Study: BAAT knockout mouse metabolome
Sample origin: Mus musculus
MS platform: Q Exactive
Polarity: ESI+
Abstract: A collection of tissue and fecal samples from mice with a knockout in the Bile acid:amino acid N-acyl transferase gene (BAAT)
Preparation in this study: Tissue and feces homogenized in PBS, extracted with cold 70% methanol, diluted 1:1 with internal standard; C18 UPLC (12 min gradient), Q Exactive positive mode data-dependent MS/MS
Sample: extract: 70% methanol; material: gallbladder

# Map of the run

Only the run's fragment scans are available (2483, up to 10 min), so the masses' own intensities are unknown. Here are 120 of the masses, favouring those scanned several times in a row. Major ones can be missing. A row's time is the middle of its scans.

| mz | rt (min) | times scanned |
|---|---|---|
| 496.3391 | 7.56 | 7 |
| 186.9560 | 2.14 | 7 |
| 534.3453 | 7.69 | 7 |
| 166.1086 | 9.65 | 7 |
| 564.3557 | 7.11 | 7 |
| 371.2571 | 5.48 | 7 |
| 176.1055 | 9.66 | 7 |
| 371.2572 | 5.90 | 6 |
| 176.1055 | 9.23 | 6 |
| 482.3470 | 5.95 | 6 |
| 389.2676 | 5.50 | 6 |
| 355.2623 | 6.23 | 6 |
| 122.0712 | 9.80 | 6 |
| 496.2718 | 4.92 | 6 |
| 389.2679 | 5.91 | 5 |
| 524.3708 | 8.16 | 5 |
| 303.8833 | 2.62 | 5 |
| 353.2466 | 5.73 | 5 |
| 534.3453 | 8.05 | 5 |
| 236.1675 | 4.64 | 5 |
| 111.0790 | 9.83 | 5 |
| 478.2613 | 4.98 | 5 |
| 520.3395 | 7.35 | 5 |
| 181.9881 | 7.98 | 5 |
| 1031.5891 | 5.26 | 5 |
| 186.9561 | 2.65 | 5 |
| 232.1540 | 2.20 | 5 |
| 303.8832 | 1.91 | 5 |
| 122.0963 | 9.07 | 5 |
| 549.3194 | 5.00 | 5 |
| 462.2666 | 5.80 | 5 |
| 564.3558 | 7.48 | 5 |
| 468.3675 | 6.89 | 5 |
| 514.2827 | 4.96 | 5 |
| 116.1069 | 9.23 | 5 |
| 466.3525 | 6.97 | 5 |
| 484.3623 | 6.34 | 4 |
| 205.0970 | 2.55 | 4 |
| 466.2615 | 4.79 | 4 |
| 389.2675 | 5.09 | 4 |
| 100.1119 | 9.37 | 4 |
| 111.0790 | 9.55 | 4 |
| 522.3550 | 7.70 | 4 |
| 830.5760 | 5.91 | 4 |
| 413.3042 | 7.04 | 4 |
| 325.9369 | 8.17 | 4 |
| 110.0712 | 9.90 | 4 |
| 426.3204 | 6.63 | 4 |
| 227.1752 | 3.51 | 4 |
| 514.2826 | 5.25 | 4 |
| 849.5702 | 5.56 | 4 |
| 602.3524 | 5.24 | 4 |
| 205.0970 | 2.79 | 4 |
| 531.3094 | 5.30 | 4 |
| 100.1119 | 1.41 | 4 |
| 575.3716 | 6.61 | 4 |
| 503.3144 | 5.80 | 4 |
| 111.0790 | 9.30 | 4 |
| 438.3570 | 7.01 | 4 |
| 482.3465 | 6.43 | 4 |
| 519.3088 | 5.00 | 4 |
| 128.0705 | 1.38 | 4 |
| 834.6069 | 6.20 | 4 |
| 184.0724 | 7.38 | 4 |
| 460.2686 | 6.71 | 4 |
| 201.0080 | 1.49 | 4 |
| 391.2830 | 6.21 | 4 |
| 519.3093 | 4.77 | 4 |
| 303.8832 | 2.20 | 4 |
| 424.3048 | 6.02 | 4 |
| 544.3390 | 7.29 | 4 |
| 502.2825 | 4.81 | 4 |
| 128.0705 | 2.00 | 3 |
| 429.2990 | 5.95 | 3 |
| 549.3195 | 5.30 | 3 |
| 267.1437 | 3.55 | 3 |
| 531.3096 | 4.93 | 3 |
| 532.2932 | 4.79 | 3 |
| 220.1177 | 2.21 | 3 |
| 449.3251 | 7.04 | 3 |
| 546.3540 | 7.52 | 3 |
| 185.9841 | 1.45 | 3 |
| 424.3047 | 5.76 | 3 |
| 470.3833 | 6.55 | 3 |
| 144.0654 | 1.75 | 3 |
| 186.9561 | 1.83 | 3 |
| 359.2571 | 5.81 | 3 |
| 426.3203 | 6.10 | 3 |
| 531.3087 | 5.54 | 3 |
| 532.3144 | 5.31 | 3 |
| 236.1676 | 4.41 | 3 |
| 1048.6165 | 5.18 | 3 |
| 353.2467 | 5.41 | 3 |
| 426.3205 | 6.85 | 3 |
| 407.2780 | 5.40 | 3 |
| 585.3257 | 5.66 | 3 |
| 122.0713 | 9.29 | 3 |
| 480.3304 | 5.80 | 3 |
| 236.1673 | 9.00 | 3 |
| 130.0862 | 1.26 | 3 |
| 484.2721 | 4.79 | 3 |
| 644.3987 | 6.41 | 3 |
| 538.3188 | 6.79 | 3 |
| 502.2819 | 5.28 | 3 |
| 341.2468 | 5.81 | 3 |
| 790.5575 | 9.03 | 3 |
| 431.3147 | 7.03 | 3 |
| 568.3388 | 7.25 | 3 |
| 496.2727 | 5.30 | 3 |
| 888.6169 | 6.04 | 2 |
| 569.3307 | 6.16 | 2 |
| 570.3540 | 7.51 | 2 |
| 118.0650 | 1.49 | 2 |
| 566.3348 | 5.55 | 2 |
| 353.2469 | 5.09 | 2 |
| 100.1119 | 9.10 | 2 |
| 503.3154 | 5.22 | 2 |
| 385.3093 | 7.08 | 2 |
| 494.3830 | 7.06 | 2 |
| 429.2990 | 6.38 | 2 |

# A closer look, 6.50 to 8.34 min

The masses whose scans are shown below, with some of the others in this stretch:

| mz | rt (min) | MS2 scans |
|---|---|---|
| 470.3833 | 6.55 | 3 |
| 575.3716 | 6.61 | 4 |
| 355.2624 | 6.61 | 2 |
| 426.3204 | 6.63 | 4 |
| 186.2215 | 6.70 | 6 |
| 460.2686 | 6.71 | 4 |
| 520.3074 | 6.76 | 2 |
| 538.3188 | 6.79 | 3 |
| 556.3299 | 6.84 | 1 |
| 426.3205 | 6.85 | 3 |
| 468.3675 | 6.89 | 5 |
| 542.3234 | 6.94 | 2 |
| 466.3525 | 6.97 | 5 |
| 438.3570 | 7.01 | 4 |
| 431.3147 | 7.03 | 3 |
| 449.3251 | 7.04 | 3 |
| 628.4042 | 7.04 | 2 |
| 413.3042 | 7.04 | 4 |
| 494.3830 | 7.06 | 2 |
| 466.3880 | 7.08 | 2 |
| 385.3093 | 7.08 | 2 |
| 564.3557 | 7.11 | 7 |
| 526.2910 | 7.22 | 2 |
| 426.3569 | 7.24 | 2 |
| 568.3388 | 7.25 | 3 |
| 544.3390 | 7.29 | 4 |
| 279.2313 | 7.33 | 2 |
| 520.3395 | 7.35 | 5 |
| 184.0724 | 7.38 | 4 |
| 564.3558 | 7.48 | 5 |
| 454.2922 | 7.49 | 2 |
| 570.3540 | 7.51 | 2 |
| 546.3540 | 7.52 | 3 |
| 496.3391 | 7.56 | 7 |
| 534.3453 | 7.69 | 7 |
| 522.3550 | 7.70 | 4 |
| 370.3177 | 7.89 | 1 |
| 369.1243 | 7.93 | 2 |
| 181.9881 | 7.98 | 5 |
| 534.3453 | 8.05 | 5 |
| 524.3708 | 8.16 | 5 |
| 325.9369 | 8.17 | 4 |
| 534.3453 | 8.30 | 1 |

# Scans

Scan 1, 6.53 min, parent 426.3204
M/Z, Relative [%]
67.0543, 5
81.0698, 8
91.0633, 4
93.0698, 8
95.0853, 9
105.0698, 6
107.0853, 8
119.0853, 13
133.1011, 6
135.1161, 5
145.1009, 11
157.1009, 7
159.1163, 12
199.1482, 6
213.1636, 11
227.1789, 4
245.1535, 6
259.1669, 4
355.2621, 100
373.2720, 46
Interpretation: cholic acid, C24H40O5, [M+NH4]+, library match (level 2). SMILES CC(CCC(=O)O)C1CCC2C3C(O)CC4CC(O)CCC4(C)C3CC(O)C12C. Compound class: Lipids and lipid-like molecules > Steroids and steroid derivatives.
Assigned peaks: 67.0543: C5H7+; 81.0698: C6H9+; 93.0698: C7H9+; 95.0853: C7H11+; 105.0698: C8H9+; 107.0853: C8H11+; 119.0853: C9H11+; 133.1011: C10H13+; 145.1009: C11H13+; 157.1009: C12H13+; 159.1163: C12H15+; 199.1482: C15H19+; 213.1636: C16H21+; 227.1789: C17H23+; 355.2621: C24H35O2+; 373.2720: C24H37O3+ (loss of 2 H2O + NH3)

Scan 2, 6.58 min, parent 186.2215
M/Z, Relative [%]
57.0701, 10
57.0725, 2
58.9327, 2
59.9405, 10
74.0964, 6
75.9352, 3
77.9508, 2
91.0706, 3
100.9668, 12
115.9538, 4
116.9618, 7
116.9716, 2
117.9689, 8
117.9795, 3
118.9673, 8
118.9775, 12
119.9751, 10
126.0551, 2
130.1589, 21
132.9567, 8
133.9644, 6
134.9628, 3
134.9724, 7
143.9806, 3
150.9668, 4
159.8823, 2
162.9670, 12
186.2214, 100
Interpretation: Ion formula C12H28N+; adduct and structure open.

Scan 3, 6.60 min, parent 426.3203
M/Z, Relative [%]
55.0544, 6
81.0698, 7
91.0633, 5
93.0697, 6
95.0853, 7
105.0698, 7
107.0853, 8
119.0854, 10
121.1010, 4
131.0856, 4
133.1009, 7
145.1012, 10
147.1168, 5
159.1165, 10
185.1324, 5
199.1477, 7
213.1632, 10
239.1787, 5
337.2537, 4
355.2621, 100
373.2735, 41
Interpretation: [M+NH4]+ of cholic acid (C24H40O5); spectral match. C1(C(C)CCC(=O)O)CCC2C3C(O)CC4CC(O)CCC4(C)C3CC(O)C12C. (Lipids and lipid-like molecules > Steroids and steroid derivatives).
Assigned peaks: 55.0544: C4H7+; 81.0698: C6H9+; 93.0697: C7H9+; 95.0853: C7H11+; 105.0698: C8H9+; 107.0853: C8H11+; 119.0854: C9H11+; 121.1010: C9H13+; 131.0856: C10H11+; 133.1009: C10H13+; 145.1012: C11H13+; 147.1168: C11H15+; 159.1165: C12H15+; 185.1324: C14H17+; 199.1477: C15H19+; 213.1632: C16H21+; 355.2621: C24H35O2+; 373.2735: C24H37O3+ (loss of 2 H2O + NH3)

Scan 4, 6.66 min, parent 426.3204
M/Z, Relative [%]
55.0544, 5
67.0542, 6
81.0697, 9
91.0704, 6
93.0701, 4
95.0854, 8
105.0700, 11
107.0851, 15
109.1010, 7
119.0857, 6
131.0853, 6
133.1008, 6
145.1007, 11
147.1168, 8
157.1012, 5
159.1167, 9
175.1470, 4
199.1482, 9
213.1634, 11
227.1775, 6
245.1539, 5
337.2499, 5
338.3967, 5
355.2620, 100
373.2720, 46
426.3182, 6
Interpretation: Putatively cholic acid (C24H40O5, [M+NH4]+): CC(CCC(=O)O)C1CCC2C3C(O)CC4CC(O)CCC4(C)C3CC(O)C12C. Belongs to Lipids and lipid-like molecules > Steroids and steroid derivatives.
Assigned peaks: 55.0544: C4H7+; 67.0542: C5H7+; 81.0697: C6H9+; 93.0701: C7H9+; 95.0854: C7H11+; 105.0700: C8H9+; 107.0851: C8H11+; 109.1010: C8H13+; 119.0857: C9H11+; 131.0853: C10H11+; 133.1008: C10H13+; 145.1007: C11H13+; 147.1168: C11H15+; 157.1012: C12H13+; 159.1167: C12H15+; 199.1482: C15H19+; 213.1634: C16H21+; 355.2620: C24H35O2+; 373.2720: C24H37O3+ (loss of 2 H2O + NH3); 426.3182: C24H44NO5+ (precursor)

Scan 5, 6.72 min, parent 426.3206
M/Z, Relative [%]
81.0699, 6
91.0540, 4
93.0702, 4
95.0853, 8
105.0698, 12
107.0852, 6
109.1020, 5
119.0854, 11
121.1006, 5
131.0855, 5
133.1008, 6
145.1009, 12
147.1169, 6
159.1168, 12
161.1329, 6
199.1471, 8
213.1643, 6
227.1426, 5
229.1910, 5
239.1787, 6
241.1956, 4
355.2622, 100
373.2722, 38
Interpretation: Level 3: C24H40O5 | [M+NH4]+ | cholic acid or isomer | CC12C(O)CC3C(C(O)CC4CC(O)CCC43C)C1CCC2C(C)CCC(=O)O. (Steroids and steroid derivatives).
Assigned peaks: 81.0699: C6H9+; 91.0540: C7H7+; 93.0702: C7H9+; 95.0853: C7H11+; 105.0698: C8H9+; 107.0852: C8H11+; 109.1020: C8H13+; 119.0854: C9H11+; 121.1006: C9H13+; 131.0855: C10H11+; 133.1008: C10H13+; 145.1009: C11H13+; 147.1169: C11H15+; 159.1168: C12H15+; 161.1329: C12H17+; 199.1471: C15H19+; 213.1643: C16H21+; 227.1426: C16H19O+; 355.2622: C24H35O2+; 373.2722: C24H37O3+ (loss of 2 H2O + NH3)

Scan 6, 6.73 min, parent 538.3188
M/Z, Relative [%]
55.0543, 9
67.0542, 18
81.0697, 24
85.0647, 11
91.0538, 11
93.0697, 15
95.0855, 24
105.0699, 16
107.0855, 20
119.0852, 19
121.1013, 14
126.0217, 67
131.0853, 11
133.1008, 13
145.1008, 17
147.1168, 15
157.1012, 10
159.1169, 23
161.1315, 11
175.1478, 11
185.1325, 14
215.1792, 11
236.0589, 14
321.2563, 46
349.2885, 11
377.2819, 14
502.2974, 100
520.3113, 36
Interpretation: Ion formula C29H48NO6S+; adduct and structure open. Class: Steroids and steroid derivatives.
Assigned peaks: 55.0543: C4H7+; 67.0542: C5H7+; 81.0697: C6H9+; 85.0647: C5H9O+; 91.0538: C7H7+; 93.0697: C7H9+; 95.0855: C7H11+; 105.0699: C8H9+; 107.0855: C8H11+; 119.0852: C9H11+; 121.1013: C9H13+; 126.0217: C2H8NO3S+; 131.0853: C10H11+; 133.1008: C10H13+; 145.1008: C11H13+; 147.1168: C11H15+; 157.1012: C12H13+; 159.1169: C12H15+; 161.1315: C12H17+; 175.1478: C13H19+; 185.1325: C14H17+; 215.1792: C16H23+; 236.0589: C8H14NO5S+; 321.2563: C24H33+; 349.2885: C26H37+; 377.2819: C27H37O+; 502.2974: C29H44NO4S+ (loss of 2 H2O)

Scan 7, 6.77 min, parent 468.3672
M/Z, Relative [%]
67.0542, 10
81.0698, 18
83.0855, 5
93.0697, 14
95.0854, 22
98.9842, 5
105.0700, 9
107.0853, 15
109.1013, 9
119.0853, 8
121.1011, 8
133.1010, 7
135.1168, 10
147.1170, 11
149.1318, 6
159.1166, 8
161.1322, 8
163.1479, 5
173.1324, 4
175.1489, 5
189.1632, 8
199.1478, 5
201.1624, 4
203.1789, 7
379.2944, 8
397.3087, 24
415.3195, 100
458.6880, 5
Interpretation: Likely formula C27H46O5 ([M+NH4]+, ion C27H50NO5+). Class: Steroids and steroid derivatives.
Assigned peaks: 67.0542: C5H7+; 81.0698: C6H9+; 83.0855: C6H11+; 93.0697: C7H9+; 95.0854: C7H11+; 105.0700: C8H9+; 107.0853: C8H11+; 109.1013: C8H13+; 119.0853: C9H11+; 121.1011: C9H13+; 133.1010: C10H13+; 135.1168: C10H15+; 147.1170: C11H15+; 149.1318: C11H17+; 159.1166: C12H15+; 161.1322: C12H17+; 163.1479: C12H19+; 173.1324: C13H17+; 189.1632: C14H21+; 199.1478: C15H19+; 203.1789: C15H23+; 397.3087: C27H41O2+; 415.3195: C27H43O3+ (loss of 2 H2O + NH3)

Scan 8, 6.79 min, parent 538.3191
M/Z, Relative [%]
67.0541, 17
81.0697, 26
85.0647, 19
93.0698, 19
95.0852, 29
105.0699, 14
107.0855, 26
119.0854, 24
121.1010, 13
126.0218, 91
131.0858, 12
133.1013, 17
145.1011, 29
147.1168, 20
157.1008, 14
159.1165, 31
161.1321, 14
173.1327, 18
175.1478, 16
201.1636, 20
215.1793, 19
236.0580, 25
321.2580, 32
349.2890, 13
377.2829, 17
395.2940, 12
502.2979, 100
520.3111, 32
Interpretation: Tentatively CC(CCC(O)C(C)C(=O)NCCS(=O)(=O)O)C1CCC2C3C(O)CC4CC(O)CCC4(C)C3CC(O)C12C or a related isomer (C29H51NO8S, [M+H-2H2O]+). Class: Steroids and steroid derivatives.
Assigned peaks: 67.0541: C5H7+; 81.0697: C6H9+; 85.0647: C5H9O+; 93.0698: C7H9+; 95.0852: C7H11+; 105.0699: C8H9+; 107.0855: C8H11+; 119.0854: C9H11+; 121.1010: C9H13+; 126.0218: C2H8NO3S+; 131.0858: C10H11+; 133.1013: C10H13+; 145.1011: C11H13+; 147.1168: C11H15+; 157.1008: C12H13+; 159.1165: C12H15+; 161.1321: C12H17+; 173.1327: C13H17+; 175.1478: C13H19+; 201.1636: C15H21+; 215.1793: C16H23+; 236.0580: C8H14NO5S+; 321.2580: C24H33+; 349.2890: C26H37+; 377.2829: C27H37O+; 395.2940: C27H39O2+; 502.2979: C29H44NO4S+ (loss of 2 H2O)

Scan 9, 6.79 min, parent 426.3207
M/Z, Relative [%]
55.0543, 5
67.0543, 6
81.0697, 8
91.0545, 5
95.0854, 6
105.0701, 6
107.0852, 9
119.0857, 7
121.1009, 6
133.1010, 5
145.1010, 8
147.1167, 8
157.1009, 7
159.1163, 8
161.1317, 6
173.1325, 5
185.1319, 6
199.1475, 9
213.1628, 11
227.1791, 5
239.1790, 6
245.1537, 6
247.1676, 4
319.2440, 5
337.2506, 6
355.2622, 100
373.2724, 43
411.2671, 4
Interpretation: Putatively cholic acid (C24H40O5, [M+NH4]+): C1CC2C3C(O)CC4CC(O)CCC4(C)C3CC(O)C2(C)C1C(C)CCC(=O)O. Class: Steroids and steroid derivatives.
Assigned peaks: 55.0543: C4H7+; 67.0543: C5H7+; 81.0697: C6H9+; 91.0545: C7H7+; 95.0854: C7H11+; 105.0701: C8H9+; 107.0852: C8H11+; 119.0857: C9H11+; 121.1009: C9H13+; 133.1010: C10H13+; 145.1010: C11H13+; 147.1167: C11H15+; 157.1009: C12H13+; 159.1163: C12H15+; 161.1317: C12H17+; 173.1325: C13H17+; 185.1319: C14H17+; 199.1475: C15H19+; 213.1628: C16H21+; 227.1791: C17H23+; 355.2622: C24H35O2+; 373.2724: C24H37O3+ (loss of 2 H2O + NH3)

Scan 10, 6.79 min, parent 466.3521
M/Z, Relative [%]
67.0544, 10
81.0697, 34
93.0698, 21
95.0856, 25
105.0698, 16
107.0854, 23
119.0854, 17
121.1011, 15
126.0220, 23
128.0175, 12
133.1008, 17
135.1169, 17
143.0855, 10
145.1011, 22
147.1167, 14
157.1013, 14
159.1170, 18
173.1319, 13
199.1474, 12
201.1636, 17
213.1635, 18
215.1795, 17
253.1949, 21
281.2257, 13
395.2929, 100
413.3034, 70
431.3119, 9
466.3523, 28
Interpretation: Ion formula C27H48NO5+; adduct and structure open. Class: Steroids and steroid derivatives.
Assigned peaks: 67.0544: C5H7+; 81.0697: C6H9+; 93.0698: C7H9+; 95.0856: C7H11+; 105.0698: C8H9+; 107.0854: C8H11+; 119.0854: C9H11+; 121.1011: C9H13+; 133.1008: C10H13+; 135.1169: C10H15+; 143.0855: C11H11+; 145.1011: C11H13+; 147.1167: C11H15+; 157.1013: C12H13+; 159.1170: C12H15+; 173.1319: C13H17+; 199.1474: C15H19+; 201.1636: C15H21+; 213.1635: C16H21+; 215.1795: C16H23+; 253.1949: C19H25+; 395.2929: C27H39O2+; 413.3034: C27H41O3+ (loss of 2 H2O + NH3); 466.3523: C27H48NO5+ (precursor)

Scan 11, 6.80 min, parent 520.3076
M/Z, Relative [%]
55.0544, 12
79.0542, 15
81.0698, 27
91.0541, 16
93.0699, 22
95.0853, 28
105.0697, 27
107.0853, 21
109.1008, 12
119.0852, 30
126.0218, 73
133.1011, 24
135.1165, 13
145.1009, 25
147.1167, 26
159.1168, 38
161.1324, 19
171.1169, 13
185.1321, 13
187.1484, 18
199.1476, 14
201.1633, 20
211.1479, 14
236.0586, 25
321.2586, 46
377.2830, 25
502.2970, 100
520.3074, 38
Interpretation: Best ion formula, uncertain: C29H46NO5S+.
Assigned peaks: 55.0544: C4H7+; 79.0542: C6H7+; 81.0698: C6H9+; 91.0541: C7H7+; 93.0699: C7H9+; 95.0853: C7H11+; 105.0697: C8H9+; 107.0853: C8H11+; 109.1008: C8H13+; 119.0852: C9H11+; 126.0218: C2H8NO3S+; 133.1011: C10H13+; 135.1165: C10H15+; 145.1009: C11H13+; 147.1167: C11H15+; 159.1168: C12H15+; 161.1324: C12H17+; 171.1169: C13H15+; 185.1321: C14H17+; 187.1484: C14H19+; 199.1476: C15H19+; 201.1633: C15H21+; 211.1479: C16H19+; 236.0586: C8H14NO5S+; 321.2586: C24H33+; 377.2830: C27H37O+; 502.2970: C29H44NO4S+ (loss of H2O); 520.3074: C29H46NO5S+ (precursor)

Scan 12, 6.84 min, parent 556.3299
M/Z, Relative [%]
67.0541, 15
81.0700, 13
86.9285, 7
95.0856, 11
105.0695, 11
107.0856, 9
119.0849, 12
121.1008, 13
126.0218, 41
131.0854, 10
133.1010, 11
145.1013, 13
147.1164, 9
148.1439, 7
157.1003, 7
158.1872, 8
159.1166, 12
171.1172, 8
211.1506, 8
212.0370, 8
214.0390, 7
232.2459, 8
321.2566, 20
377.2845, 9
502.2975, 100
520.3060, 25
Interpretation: Elutes with scan 8, and together they fit one molecule, C29H51NO8S, as [M+H-2H2O]+ there and [M+H-H2O]+ here. That would make the ion C29H50NO7S+.
Assigned peaks: 67.0541: C5H7+; 81.0700: C6H9+; 95.0856: C7H11+; 105.0695: C8H9+; 107.0856: C8H11+; 119.0849: C9H11+; 121.1008: C9H13+; 126.0218: C2H8NO3S+; 131.0854: C10H11+; 133.1010: C10H13+; 145.1013: C11H13+; 147.1164: C11H15+; 157.1003: C12H13+; 159.1166: C12H15+; 171.1172: C13H15+; 211.1506: C13H23S+; 212.0370: C9H10NO3S+; 377.2845: C27H37O+; 502.2975: C29H44NO4S+ (loss of 3 H2O)

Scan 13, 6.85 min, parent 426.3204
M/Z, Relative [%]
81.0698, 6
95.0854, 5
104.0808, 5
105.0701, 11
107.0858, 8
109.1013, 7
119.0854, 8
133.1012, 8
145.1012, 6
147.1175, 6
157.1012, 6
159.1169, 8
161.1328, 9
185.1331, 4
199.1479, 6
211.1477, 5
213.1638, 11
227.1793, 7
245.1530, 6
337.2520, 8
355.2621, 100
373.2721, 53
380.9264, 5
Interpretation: C24H40O5, seen as [M+NH4]+. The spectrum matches cholic acid, CC(CCC(=O)O)C1CCC2C3C(O)CC4CC(O)CCC4(C)C3CC(O)C12C (MSI level 2). Compound class: Lipids and lipid-like molecules > Steroids and steroid derivatives.
Assigned peaks: 81.0698: C6H9+; 95.0854: C7H11+; 105.0701: C8H9+; 107.0858: C8H11+; 109.1013: C8H13+; 119.0854: C9H11+; 133.1012: C10H13+; 145.1012: C11H13+; 147.1175: C11H15+; 157.1012: C12H13+; 159.1169: C12H15+; 161.1328: C12H17+; 185.1331: C14H17+; 199.1479: C15H19+; 211.1477: C16H19+; 213.1638: C16H21+; 227.1793: C17H23+; 337.2520: C24H33O+; 355.2621: C24H35O2+; 373.2721: C24H37O3+ (loss of 2 H2O + NH3)

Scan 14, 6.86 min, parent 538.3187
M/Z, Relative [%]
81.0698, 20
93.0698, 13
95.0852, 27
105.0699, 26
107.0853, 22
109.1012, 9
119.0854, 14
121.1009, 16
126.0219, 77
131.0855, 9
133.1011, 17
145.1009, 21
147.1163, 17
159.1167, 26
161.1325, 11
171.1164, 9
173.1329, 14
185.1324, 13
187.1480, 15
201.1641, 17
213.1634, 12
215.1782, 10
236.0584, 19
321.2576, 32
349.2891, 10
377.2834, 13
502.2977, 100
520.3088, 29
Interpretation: Ion formula C29H48NO6S+; adduct and structure open. Class: Steroids and steroid derivatives.
Assigned peaks: 81.0698: C6H9+; 93.0698: C7H9+; 95.0852: C7H11+; 105.0699: C8H9+; 107.0853: C8H11+; 109.1012: C8H13+; 119.0854: C9H11+; 121.1009: C9H13+; 126.0219: C2H8NO3S+; 131.0855: C10H11+; 133.1011: C10H13+; 145.1009: C11H13+; 147.1163: C11H15+; 159.1167: C12H15+; 161.1325: C12H17+; 171.1164: C13H15+; 173.1329: C13H17+; 185.1324: C14H17+; 187.1480: C14H19+; 201.1641: C15H21+; 213.1634: C16H21+; 215.1782: C16H23+; 236.0584: C8H14NO5S+; 321.2576: C24H33+; 349.2891: C26H37+; 377.2834: C27H37O+; 502.2977: C29H44NO4S+ (loss of 2 H2O); 520.3088: C29H46NO5S+ (loss of H2O)

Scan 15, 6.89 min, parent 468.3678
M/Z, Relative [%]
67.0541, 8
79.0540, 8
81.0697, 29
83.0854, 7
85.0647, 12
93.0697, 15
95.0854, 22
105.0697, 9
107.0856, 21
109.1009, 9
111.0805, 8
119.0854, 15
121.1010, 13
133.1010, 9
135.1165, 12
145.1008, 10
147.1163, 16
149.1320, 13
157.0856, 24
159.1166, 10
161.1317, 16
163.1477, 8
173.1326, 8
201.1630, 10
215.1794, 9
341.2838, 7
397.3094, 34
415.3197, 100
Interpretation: Likely formula C27H46O5 ([M+NH4]+, ion C27H50NO5+). Class: Steroids and steroid derivatives.
Assigned peaks: 67.0541: C5H7+; 79.0540: C6H7+; 81.0697: C6H9+; 83.0854: C6H11+; 85.0647: C5H9O+; 93.0697: C7H9+; 95.0854: C7H11+; 105.0697: C8H9+; 107.0856: C8H11+; 109.1009: C8H13+; 111.0805: C7H11O+; 119.0854: C9H11+; 121.1010: C9H13+; 133.1010: C10H13+; 135.1165: C10H15+; 145.1008: C11H13+; 147.1163: C11H15+; 149.1320: C11H17+; 157.0856: C8H13O3+; 159.1166: C12H15+; 161.1317: C12H17+; 163.1477: C12H19+; 173.1326: C13H17+; 201.1630: C15H21+; 215.1794: C16H23+; 341.2838: C24H37O+; 397.3094: C27H41O2+; 415.3197: C27H43O3+ (loss of 2 H2O + NH3)

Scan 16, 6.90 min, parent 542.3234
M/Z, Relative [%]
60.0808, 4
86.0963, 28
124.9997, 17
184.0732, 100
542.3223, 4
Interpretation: Lipid: LPC 20:5 (C28H48NO7P, [M+H]+).
Assigned peaks: 60.0808: C3H10N+; 86.0963: C5H12N+; 124.9997: C2H6O4P+; 184.0732: C5H15NO4P+; 542.3223: C28H49NO7P+ (precursor)

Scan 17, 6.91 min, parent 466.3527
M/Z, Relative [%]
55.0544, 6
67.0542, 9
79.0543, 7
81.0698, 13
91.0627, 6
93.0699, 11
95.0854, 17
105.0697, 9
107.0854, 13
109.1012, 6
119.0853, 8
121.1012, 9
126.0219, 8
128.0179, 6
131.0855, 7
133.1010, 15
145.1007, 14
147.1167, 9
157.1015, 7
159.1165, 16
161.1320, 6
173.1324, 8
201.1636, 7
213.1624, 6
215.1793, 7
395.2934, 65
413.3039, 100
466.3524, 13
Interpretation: Ion formula C27H48NO5+; adduct and structure open. Class: Steroids and steroid derivatives.
Assigned peaks: 55.0544: C4H7+; 67.0542: C5H7+; 79.0543: C6H7+; 81.0698: C6H9+; 93.0699: C7H9+; 95.0854: C7H11+; 105.0697: C8H9+; 107.0854: C8H11+; 109.1012: C8H13+; 119.0853: C9H11+; 121.1012: C9H13+; 131.0855: C10H11+; 133.1010: C10H13+; 145.1007: C11H13+; 147.1167: C11H15+; 157.1015: C12H13+; 159.1165: C12H15+; 161.1320: C12H17+; 173.1324: C13H17+; 201.1636: C15H21+; 215.1793: C16H23+; 395.2934: C27H39O2+; 413.3039: C27H41O3+ (loss of 2 H2O + NH3); 466.3524: C27H48NO5+ (precursor)

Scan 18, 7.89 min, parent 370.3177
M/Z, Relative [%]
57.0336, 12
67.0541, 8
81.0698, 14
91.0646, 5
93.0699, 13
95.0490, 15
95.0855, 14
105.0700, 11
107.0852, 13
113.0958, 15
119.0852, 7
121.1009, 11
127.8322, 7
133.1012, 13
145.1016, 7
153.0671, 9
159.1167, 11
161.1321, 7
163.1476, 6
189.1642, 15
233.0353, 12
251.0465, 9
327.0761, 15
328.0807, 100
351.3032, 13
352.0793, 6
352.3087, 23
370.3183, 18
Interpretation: Low-mass fragments fit 163.1476 C12H19+, 161.1321 C12H17+, 159.1167 C12H15+, 145.1016 C11H13+, 133.1012 C10H13+, 121.1009 C9H13+, 119.0852 C9H11+, 113.0958 C7H13O+, 107.0852 C8H11+, 105.0700 C8H9+, 95.0855 C7H11+, 95.0490 C6H7O+, 93.0699 C7H9+, 81.0698 C6H9+, 67.0541 C5H7+, 57.0336 C3H5O+.

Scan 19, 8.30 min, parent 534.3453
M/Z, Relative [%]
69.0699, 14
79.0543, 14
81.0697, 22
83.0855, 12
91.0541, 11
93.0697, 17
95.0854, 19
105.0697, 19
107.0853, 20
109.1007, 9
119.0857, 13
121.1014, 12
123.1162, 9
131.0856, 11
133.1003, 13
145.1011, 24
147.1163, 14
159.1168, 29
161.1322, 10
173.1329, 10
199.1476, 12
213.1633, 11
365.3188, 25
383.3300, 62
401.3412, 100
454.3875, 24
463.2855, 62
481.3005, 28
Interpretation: Ion formula C27H52NO7S+; adduct and structure open. Class: Steroids and steroid derivatives.
Assigned peaks: 69.0699: C5H9+; 79.0543: C6H7+; 81.0697: C6H9+; 83.0855: C6H11+; 91.0541: C7H7+; 93.0697: C7H9+; 95.0854: C7H11+; 105.0697: C8H9+; 107.0853: C8H11+; 109.1007: C8H13+; 119.0857: C9H11+; 121.1014: C9H13+; 123.1162: C9H15+; 131.0856: C10H11+; 133.1003: C10H13+; 145.1011: C11H13+; 147.1163: C11H15+; 159.1168: C12H15+; 161.1322: C12H17+; 173.1329: C13H17+; 199.1476: C15H19+; 213.1633: C16H21+; 454.3875: C27H52NO4+ (loss of SO3); 463.2855: C27H43O4S+

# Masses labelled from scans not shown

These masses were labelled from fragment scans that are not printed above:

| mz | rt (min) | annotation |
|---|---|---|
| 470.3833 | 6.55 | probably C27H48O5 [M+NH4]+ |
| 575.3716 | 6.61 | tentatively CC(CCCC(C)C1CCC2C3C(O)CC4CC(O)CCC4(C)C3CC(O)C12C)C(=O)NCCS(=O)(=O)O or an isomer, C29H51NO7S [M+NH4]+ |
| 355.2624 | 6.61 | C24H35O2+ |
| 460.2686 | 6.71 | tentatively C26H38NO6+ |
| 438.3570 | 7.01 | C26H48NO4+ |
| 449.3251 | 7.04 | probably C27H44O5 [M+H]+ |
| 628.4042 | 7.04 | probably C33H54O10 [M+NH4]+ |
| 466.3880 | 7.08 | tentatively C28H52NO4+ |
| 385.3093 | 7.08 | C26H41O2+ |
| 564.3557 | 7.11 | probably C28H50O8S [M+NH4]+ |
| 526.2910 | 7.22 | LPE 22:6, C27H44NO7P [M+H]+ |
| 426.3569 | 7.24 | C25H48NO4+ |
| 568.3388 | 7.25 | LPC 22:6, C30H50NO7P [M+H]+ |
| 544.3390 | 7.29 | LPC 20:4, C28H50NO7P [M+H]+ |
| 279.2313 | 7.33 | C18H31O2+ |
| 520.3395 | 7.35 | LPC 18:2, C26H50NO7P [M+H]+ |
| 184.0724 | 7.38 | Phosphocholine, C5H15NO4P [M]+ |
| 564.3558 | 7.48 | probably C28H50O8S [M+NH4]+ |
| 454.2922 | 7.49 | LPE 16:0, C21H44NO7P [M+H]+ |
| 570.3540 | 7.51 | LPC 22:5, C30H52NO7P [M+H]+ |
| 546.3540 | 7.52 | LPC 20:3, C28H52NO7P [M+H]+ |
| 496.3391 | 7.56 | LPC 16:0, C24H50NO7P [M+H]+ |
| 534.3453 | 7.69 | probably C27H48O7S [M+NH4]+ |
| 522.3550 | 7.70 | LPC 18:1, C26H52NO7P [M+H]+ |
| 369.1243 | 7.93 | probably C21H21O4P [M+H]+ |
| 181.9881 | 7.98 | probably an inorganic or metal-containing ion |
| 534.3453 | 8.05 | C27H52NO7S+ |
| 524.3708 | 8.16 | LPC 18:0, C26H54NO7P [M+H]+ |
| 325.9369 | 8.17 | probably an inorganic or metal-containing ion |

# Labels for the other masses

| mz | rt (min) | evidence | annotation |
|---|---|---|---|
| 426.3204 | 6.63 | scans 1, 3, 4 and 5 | putatively cholic acid, C24H40O5 [M+NH4]+ |
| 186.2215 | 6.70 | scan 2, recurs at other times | probably C12H28N+ (perhaps background, or a peak's tail) |
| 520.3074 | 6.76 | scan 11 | tentatively C29H46NO5S+ |
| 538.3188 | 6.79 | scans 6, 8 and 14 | tentatively CC(CCC(O)C(C)C(=O)NCCS(=O)(=O)O)C1CCC2C3C(O)CC4CC(O)CCC4(C)C3CC(O)C12C or an isomer, C29H51NO8S [M+H-2H2O]+ |
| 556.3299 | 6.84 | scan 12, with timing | probably [M+H-H2O]+ of the molecule that gives 538.3188 (C29H51NO8S) |
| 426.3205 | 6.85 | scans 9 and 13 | putatively cholic acid, C24H40O5 [M+NH4]+ |
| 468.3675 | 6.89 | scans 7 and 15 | probably C27H46O5 [M+NH4]+ |
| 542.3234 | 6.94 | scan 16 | LPC 20:5, C28H48NO7P [M+H]+ |
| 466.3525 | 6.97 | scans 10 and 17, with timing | probably [M+NH4]+ of the molecule that gives 449.3251 (C27H44O5) |
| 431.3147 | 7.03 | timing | probably [M+H-H2O]+ of the molecule that gives 449.3251 (C27H44O5) |
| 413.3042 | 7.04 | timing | probably [M+H-2H2O]+ of the molecule that gives 449.3251 (C27H44O5) |
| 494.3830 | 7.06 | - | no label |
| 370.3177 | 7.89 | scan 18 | no label |
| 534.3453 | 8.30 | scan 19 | C27H52NO7S+ |

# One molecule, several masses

- At 6.79 min, 2 masses probably come from one molecule, tentatively CC(CCC(O)C(C)C(=O)NCCS(=O)(=O)O)C1CCC2C3C(O)CC4CC(O)CCC4(C)C3CC(O)C12C or an isomer (C29H51NO8S): 538.3188 [M+H-2H2O]+ and 556.3299 [M+H-H2O]+.
- At 7.04 min, 4 masses probably come from one molecule, C27H44O5: 449.3251 [M+H]+, 466.3525 [M+NH4]+, 431.3147 [M+H-H2O]+ and 413.3042 [M+H-2H2O]+.